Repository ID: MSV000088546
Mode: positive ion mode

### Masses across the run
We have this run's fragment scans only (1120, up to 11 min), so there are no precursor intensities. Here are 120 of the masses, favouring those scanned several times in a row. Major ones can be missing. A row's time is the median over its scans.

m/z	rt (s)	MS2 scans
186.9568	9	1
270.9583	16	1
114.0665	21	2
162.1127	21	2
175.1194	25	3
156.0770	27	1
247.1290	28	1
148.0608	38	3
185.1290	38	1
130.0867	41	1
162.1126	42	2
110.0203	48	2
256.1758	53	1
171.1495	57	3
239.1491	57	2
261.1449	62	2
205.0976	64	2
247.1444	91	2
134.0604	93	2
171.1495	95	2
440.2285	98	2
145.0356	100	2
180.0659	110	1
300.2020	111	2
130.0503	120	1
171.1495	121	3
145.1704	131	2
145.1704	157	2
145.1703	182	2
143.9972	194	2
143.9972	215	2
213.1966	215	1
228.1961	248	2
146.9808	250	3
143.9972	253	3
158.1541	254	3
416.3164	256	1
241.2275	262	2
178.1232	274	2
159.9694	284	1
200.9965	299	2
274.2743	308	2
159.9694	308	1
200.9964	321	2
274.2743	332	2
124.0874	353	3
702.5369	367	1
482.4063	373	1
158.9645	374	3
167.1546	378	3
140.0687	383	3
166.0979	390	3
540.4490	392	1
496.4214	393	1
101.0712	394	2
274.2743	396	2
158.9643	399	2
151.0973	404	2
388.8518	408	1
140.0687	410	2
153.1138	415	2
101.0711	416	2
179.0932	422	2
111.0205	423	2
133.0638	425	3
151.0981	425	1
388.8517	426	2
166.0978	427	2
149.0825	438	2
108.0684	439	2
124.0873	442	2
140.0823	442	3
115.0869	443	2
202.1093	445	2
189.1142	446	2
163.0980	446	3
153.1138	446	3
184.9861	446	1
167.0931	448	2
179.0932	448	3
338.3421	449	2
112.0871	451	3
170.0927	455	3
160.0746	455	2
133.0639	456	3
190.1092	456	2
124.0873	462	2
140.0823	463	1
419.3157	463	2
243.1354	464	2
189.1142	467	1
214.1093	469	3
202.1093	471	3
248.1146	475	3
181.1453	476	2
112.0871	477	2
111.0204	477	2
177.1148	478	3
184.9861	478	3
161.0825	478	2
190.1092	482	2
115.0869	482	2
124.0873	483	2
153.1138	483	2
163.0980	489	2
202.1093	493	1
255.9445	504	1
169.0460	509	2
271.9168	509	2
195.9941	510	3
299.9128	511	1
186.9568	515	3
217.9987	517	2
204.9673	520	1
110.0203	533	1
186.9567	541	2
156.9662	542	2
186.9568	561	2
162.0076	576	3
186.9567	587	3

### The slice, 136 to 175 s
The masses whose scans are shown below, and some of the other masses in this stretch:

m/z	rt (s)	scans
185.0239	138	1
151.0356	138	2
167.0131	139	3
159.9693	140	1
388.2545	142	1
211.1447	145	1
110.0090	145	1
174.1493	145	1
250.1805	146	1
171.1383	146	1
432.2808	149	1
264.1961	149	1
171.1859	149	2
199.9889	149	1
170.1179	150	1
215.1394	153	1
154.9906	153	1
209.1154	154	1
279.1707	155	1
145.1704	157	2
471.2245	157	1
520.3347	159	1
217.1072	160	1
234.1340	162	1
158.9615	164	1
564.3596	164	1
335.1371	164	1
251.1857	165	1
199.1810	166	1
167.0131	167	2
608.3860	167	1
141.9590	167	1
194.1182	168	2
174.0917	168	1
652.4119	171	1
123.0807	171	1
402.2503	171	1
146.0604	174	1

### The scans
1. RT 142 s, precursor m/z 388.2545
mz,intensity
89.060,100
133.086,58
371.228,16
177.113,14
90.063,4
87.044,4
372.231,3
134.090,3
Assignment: [M+NH4]+ of C16H34O9, probably Octaethylene glycol, OCCOCCOCCOCCOCCOCCOCCOCCO.
Peak formulas, by exact mass:
- 87.044: C4H7O2+
- 89.060: C4H9O2+ from *CCOCCO
- 133.086: C6H13O3+ from *CCOCCOCCO
- 177.113: C8H17O4+ from *CCOCCOCCOCCO
- 371.228: C16H35O9+ loss of NH3
Ranked candidates for C16H34O9 [M+NH4]+:
- Octaethylene glycol, OCCOCCOCCOCCOCCOCCOCCOCCO (0.90)
- other (0.10)

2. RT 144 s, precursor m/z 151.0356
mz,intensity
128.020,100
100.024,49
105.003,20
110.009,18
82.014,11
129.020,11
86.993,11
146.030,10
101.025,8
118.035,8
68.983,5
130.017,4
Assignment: Reads as magnesium adduct ion (MgC5H7N2O2+).

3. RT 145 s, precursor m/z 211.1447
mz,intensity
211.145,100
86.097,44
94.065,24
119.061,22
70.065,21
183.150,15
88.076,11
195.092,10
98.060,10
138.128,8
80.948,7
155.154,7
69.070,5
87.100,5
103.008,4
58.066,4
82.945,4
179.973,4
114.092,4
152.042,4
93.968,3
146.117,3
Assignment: Tentatively Cyclo(proline-leucine), CC(C)CC1NC(=O)C2CCCN2C1=O or a related isomer (C11H18N2O2, [M+H]+). Likely class: Carboxylic acids and derivatives.
Peak formulas, by exact mass:
- 58.066: C3H8N+ loss of C8H11NO2
- 69.070: C5H9+ loss of C6H10N2O2
- 70.065: C4H8N+ loss of C7H11NO2
- 86.097: C5H12N+ loss of C6H7NO2
- 88.076: C4H10NO+ loss of C7H9NO
- 94.065: C6H8N+ loss of C5H11NO2
- 98.060: C5H8NO+ loss of C6H11NO
- 114.092: C6H12NO+ loss of C5H7NO
- 138.128: C9H16N+ loss of C2H3NO2
- 155.154: C9H19N2+ loss of C2O2
- 183.150: C10H19N2O+ loss of CO
- 211.145: C11H19N2O2+ precursor

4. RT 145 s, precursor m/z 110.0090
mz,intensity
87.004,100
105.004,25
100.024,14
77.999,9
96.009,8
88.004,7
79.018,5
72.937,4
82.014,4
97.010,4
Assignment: Reads as magnesium adduct ion (MgC3H4NO2+).

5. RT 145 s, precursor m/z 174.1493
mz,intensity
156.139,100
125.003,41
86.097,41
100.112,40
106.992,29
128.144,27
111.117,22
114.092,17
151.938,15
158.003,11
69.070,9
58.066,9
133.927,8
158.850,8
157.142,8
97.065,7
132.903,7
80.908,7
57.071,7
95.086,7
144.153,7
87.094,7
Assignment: Likely formula C9H19NO2 ([M+H]+, ion C9H20NO2+).
Peak formulas, by exact mass:
- 57.071: C4H9+ loss of C5H11NO2
- 58.066: C3H8N+ loss of C6H12O2
- 69.070: C5H9+ loss of C4H11NO2
- 86.097: C5H12N+ loss of C4H8O2
- 95.086: C7H11+
- 97.065: C6H9O+
- 100.112: C6H14N+ loss of C3H6O2
- 111.117: C8H15+ loss of CH5NO2
- 114.092: C6H12NO+ loss of C3H8O
- 128.144: C8H18N+ loss of CH2O2
- 156.139: C9H18NO+ loss of H2O

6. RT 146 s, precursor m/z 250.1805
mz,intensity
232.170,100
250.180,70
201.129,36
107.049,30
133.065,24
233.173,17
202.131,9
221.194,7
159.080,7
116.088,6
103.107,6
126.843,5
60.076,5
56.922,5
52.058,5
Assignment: [M+H]+ of C15H23NO2, probably N,O-Didesvenlafaxine, CNCC(c1ccc(O)cc1)C1(O)CCCCC1.
Peak formulas, by exact mass:
- 107.049: C7H7O+ loss of C8H17NO
- 133.065: C9H9O+ loss of C6H15NO
- 201.129: C14H17O+
- 232.170: C15H22NO+ loss of H2O
- 250.180: C15H24NO2+ precursor
Ranked candidates for C15H23NO2 [M+H]+:
- N,O-Didesvenlafaxine, CNCC(c1ccc(O)cc1)C1(O)CCCCC1 (0.80)
- CNCC1(C)CCCCC1(O)c1cccc(O)c1 (0.04)
- other (0.16)

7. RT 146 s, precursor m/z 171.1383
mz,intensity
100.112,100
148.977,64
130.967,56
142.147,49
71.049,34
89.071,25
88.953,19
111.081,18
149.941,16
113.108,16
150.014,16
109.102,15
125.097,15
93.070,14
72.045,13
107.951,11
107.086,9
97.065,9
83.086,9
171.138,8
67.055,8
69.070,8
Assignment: Likely formula C10H18O2 ([M+H]+, ion C10H19O2+). Some main peaks are unassigned, so the spectrum may be mixed.

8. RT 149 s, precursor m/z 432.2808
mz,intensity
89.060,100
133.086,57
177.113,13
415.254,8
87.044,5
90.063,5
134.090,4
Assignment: [M+NH4]+ of C18H38O10, probably Nonaethylene glycol, OCCOCCOCCOCCOCCOCCOCCOCCOCCO. Likely class: Organooxygen compounds.
Peak formulas, by exact mass:
- 87.044: C4H7O2+
- 89.060: C4H9O2+ from *CCOCCO
- 133.086: C6H13O3+ from *CCOCCOCCO
- 177.113: C8H17O4+ from *CCOCCOCCOCCO
- 415.254: C18H39O10+ loss of NH3
Ranked candidates for C18H38O10 [M+NH4]+:
- Nonaethylene glycol, OCCOCCOCCOCCOCCOCCOCCOCCOCCO (0.88)
- other (0.12)

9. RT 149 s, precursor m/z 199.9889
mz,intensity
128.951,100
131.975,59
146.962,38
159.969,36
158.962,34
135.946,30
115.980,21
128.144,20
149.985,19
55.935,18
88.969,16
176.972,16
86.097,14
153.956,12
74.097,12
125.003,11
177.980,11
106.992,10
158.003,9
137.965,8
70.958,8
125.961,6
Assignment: Reads as inorganic or metal-containing ion.

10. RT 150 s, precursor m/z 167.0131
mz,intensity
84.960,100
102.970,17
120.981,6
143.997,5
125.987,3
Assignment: Reads as inorganic or metal-containing ion.

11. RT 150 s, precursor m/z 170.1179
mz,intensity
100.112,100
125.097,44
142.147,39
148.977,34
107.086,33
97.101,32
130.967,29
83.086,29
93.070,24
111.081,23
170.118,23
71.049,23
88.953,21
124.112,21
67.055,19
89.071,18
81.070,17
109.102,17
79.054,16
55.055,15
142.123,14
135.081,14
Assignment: Likely formula C9H15NO2 ([M+H]+, ion C9H16NO2+).
Peak formulas, by exact mass:
- 55.055: C4H7+ loss of C5H9NO2
- 67.055: C5H7+ loss of C4H9NO2
- 71.049: C4H7O+ loss of C5H9NO
- 79.054: C6H7+ loss of C3H9NO2
- 81.070: C6H9+ loss of C3H7NO2
- 83.086: C6H11+ loss of C3H5NO2
- 93.070: C7H9+ loss of C2H7NO2
- 97.101: C7H13+ loss of C2H3NO2
- 100.112: C6H14N+ loss of C3H2O2
- 107.086: C8H11+ loss of CH5NO2
- 109.102: C8H13+ loss of CH3NO2
- 111.081: C7H11O+ loss of C2H5NO
- 124.112: C8H14N+ loss of CH2O2
- 125.097: C8H13O+ loss of CH3NO
- 135.081: C9H11O+ loss of H2O + NH3
- 142.123: C8H16NO+ loss of CO
- 170.118: C9H16NO2+ precursor

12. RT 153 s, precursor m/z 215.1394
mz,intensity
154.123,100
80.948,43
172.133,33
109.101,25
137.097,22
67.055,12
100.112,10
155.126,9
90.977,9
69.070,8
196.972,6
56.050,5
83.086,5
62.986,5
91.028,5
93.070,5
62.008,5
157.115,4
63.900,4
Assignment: Tentatively Dethiobiotin, CC1NC(=O)NC1CCCCCC(=O)O (C10H18N2O3, [M+H]+).
Peak formulas, by exact mass:
- 56.050: C3H6N+ loss of C7H13NO3
- 67.055: C5H7+ loss of C5H12N2O3
- 69.070: C5H9+ loss of C5H10N2O3
- 83.086: C6H11+ loss of C4H8N2O3
- 91.028: C5H3N2+
- 93.070: C7H9+ loss of C3H10N2O3
- 100.112: C6H14N+ loss of C4H5NO3
- 109.101: C8H13+ loss of C2H6N2O3
- 137.097: C9H13O+ loss of CH6N2O2
- 154.123: C9H16NO+ loss of CH3NO2
- 172.133: C9H18NO2+ loss of HNCO
Ranked candidates for C10H18N2O3 [M+H]+:
- Dethiobiotin, CC1NC(=O)NC1CCCCCC(=O)O (0.60)
- 2-[1-[(carbamoylamino)methyl]cyclohexyl]acetic acid, NC(=O)NCC1(CC(=O)O)CCCCC1 (0.10)
- other (0.30)

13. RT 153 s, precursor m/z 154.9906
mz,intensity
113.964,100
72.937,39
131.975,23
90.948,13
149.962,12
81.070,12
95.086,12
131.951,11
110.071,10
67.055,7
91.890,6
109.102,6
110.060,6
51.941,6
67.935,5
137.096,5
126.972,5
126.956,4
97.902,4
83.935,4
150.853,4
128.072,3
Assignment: Reads as iron adduct ion (FeC4H7N2O+).

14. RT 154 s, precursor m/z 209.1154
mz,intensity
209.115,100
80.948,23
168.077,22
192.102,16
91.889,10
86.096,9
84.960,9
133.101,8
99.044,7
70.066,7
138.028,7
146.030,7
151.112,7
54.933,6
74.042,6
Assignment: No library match. No formula scored well. Low-mass fragments fit 168.077 C7H10N3O2+, 151.112 C10H15O+, 133.101 C10H13+, 99.044 C5H7O2+, 86.096 C5H12N+, 70.066 C4H8N+. Possible markers: 86.096 (leucine or isoleucine immonium), 70.066 (proline immonium).

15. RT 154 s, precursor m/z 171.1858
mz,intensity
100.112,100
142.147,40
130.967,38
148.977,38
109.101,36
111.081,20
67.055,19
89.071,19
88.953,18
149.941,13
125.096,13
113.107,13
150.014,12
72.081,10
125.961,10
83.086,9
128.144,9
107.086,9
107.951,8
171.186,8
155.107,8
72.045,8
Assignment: Likely formula C10H22N2 ([M+H]+, ion C10H23N2+). Some main peaks are unassigned, so the spectrum may be mixed.

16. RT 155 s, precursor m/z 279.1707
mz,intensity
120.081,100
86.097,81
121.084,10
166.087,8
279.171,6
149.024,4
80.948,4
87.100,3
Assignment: Tentatively H-Leu-Phe-OH, CC(C)CC(N)C(=O)NC(Cc1ccccc1)C(=O)O or a related isomer (C15H22N2O3, [M+H]+).
Peak formulas, by exact mass:
- 86.097: C5H12N+ loss of C10H11NO3
- 120.081: C8H10N+ loss of C7H13NO3
- 149.024: C8H5O3+ loss of C7H18N2
- 166.087: C9H12NO2+ loss of C6H11NO
- 279.171: C15H23N2O3+ precursor

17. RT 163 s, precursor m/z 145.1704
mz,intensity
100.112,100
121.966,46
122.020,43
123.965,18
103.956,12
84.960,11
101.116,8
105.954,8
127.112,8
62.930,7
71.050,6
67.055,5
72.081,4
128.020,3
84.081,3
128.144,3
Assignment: Likely formula C8H20N2 ([M+H]+, ion C8H21N2+). Some main peaks are unassigned, so the spectrum may be mixed.

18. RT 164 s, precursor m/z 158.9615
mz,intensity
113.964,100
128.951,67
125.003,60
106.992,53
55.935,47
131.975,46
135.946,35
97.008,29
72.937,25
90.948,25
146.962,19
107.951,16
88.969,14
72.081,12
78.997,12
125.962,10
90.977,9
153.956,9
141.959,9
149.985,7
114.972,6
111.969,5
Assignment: Reads as salt cluster ion.

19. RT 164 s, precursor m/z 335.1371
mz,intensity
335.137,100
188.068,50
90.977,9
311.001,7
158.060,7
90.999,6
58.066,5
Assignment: Likely formula C18H20N2O3 ([M+Na]+, ion C18H20N2NaO3+).
Peak formulas, by exact mass:
- 58.066: C3H8N+
- 158.060: C10H8NO+ loss of C8H12NNaO2
- 188.068: C9H11NNaO2+ loss of C9H9NO
- 335.137: C18H20N2NaO3+ precursor
Ranked candidates for C18H20N2O3 [M+Na]+:
- Phe-Phe, NC(Cc1ccccc1)C(=O)NC(Cc1ccccc1)C(=O)O (0.46)
- other (0.54)

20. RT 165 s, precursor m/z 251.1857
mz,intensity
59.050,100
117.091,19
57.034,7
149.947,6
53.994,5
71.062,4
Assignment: Tentatively Tetrapropylene glycol, CC(O)COC(C)COC(C)COC(C)CO (C12H26O5, [M+H]+).
Peak formulas, by exact mass:
- 57.034: C3H5O+
- 59.050: C3H7O+ loss of C9H20O4
- 117.091: C6H13O2+ loss of C6H14O3
Ranked candidates for C12H26O5 [M+H]+:
- Tetrapropylene glycol, CC(O)COC(C)COC(C)COC(C)CO (0.52)
- CC(O)COCC(C)OC(C)COCC(C)O (0.07)
- 1-[2-[2-(2-hydroxypropoxy)propoxy]propoxy]propan-2-ol, CC(O)COCC(C)OCC(C)OCC(C)O (0.06)
- 3-[3-[3-(3-hydroxypropoxy)propoxy]propoxy]propan-1-ol, OCCCOCCCOCCCOCCCO (0.04)
- other (0.31)

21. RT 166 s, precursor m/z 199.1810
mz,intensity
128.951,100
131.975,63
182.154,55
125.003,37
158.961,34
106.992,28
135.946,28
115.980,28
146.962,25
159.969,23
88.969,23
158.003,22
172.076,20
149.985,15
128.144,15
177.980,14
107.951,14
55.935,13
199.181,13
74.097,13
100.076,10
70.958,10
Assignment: Ion formula probably C11H23N2O+. Another ion of the same compound would help confirm this. Some main peaks are unassigned, so the spectrum may be mixed.

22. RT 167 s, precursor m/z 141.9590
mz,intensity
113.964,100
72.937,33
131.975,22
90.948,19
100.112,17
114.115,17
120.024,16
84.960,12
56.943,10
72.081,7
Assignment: Reads as inorganic or metal-containing ion.

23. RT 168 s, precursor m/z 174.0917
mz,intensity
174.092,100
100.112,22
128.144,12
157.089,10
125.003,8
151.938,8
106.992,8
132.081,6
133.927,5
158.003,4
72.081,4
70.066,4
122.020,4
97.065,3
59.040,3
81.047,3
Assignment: Ion formula probably C11H12NO+. This scan alone may not settle the call.

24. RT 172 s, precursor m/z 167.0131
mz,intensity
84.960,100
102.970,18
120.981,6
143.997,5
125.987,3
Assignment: Reads as inorganic or metal-containing ion.

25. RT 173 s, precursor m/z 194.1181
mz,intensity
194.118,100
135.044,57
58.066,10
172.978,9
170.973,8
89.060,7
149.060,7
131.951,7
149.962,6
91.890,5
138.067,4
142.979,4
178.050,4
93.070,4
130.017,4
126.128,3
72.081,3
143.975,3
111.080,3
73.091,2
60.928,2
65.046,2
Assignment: Ion formula probably C11H16NO2+.
Peak formulas, by exact mass:
- 58.066: C3H8N+ loss of C8H8O2
- 72.081: C4H10N+ loss of C7H6O2
- 93.070: C7H9+ loss of C4H7NO2
- 111.080: C7H11O+ loss of C4H5NO
- 135.044: C8H7O2+ loss of C3H9N
- 149.060: C9H9O2+ loss of C2H7N
- 194.118: C11H16NO2+ precursor
Ranked candidates for C11H16NO2 [M]+:
- (3-carboxyphenyl)methyl-trimethylazanium, C[N+](C)(C)Cc1cccc(C(=O)O)c1 (0.47)
- (4-carboxyphenyl)methyl-trimethylazanium, C[N+](C)(C)Cc1ccc(C(=O)O)cc1 (0.05)
- other (0.48)

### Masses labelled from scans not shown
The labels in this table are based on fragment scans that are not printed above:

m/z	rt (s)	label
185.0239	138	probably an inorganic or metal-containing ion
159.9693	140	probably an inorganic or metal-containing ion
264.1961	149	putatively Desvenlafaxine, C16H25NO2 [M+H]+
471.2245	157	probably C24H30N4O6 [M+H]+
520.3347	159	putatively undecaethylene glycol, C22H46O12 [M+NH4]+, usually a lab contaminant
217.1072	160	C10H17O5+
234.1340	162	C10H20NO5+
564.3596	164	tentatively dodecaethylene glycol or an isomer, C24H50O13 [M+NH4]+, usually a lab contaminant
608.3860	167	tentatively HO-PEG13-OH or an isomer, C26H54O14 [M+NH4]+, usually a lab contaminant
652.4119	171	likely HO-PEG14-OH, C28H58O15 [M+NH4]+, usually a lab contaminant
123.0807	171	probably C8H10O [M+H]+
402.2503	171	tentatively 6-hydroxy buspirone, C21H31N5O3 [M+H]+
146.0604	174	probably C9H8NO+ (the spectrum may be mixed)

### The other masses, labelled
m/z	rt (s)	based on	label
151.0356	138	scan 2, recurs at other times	probably a magnesium adduct ion (perhaps background, or a peak's tail)
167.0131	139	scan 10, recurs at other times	probably an inorganic or metal-containing ion (perhaps background, or a peak's tail)
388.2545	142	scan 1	likely Octaethylene glycol, C16H34O9 [M+NH4]+, usually a lab contaminant
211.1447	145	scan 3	tentatively Cyclo(proline-leucine) or an isomer, C11H18N2O2 [M+H]+
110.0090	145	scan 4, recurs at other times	probably a magnesium adduct ion (perhaps background, or a peak's tail)
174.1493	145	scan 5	probably C9H19NO2 [M+H]+
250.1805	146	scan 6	likely N,O-Didesvenlafaxine, C15H23NO2 [M+H]+
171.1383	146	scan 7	probably C10H18O2 [M+H]+ (the spectrum may be mixed)
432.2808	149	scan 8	likely Nonaethylene glycol, C18H38O10 [M+NH4]+, usually a lab contaminant
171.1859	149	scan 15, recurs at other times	probably C10H22N2 [M+H]+ (the spectrum may be mixed) (perhaps background, or a peak's tail)
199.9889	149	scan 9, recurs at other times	probably an inorganic or metal-containing ion (perhaps background, or a peak's tail)
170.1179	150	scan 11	probably C9H15NO2 [M+H]+
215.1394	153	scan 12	tentatively Dethiobiotin, C10H18N2O3 [M+H]+
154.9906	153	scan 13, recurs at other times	probably an iron adduct ion (perhaps background, or a peak's tail)
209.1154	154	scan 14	unlabelled
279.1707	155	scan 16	tentatively H-Leu-Phe-OH or an isomer, C15H22N2O3 [M+H]+
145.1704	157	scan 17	probably C8H20N2 [M+H]+ (the spectrum may be mixed)
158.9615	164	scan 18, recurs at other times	probably a salt cluster ion (perhaps background, or a peak's tail)
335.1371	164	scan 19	probably C18H20N2O3 [M+Na]+
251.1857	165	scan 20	tentatively Tetrapropylene glycol, C12H26O5 [M+H]+, usually a lab contaminant
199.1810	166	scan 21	tentatively C11H23N2O+ (the spectrum may be mixed)
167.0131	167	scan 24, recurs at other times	probably an inorganic or metal-containing ion (perhaps background, or a peak's tail)
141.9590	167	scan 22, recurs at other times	probably an inorganic or metal-containing ion (perhaps background, or a peak's tail)
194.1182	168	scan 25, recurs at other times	tentatively C11H16NO2+ (perhaps background, or a peak's tail)
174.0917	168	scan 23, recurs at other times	tentatively C11H12NO+ (perhaps background, or a peak's tail)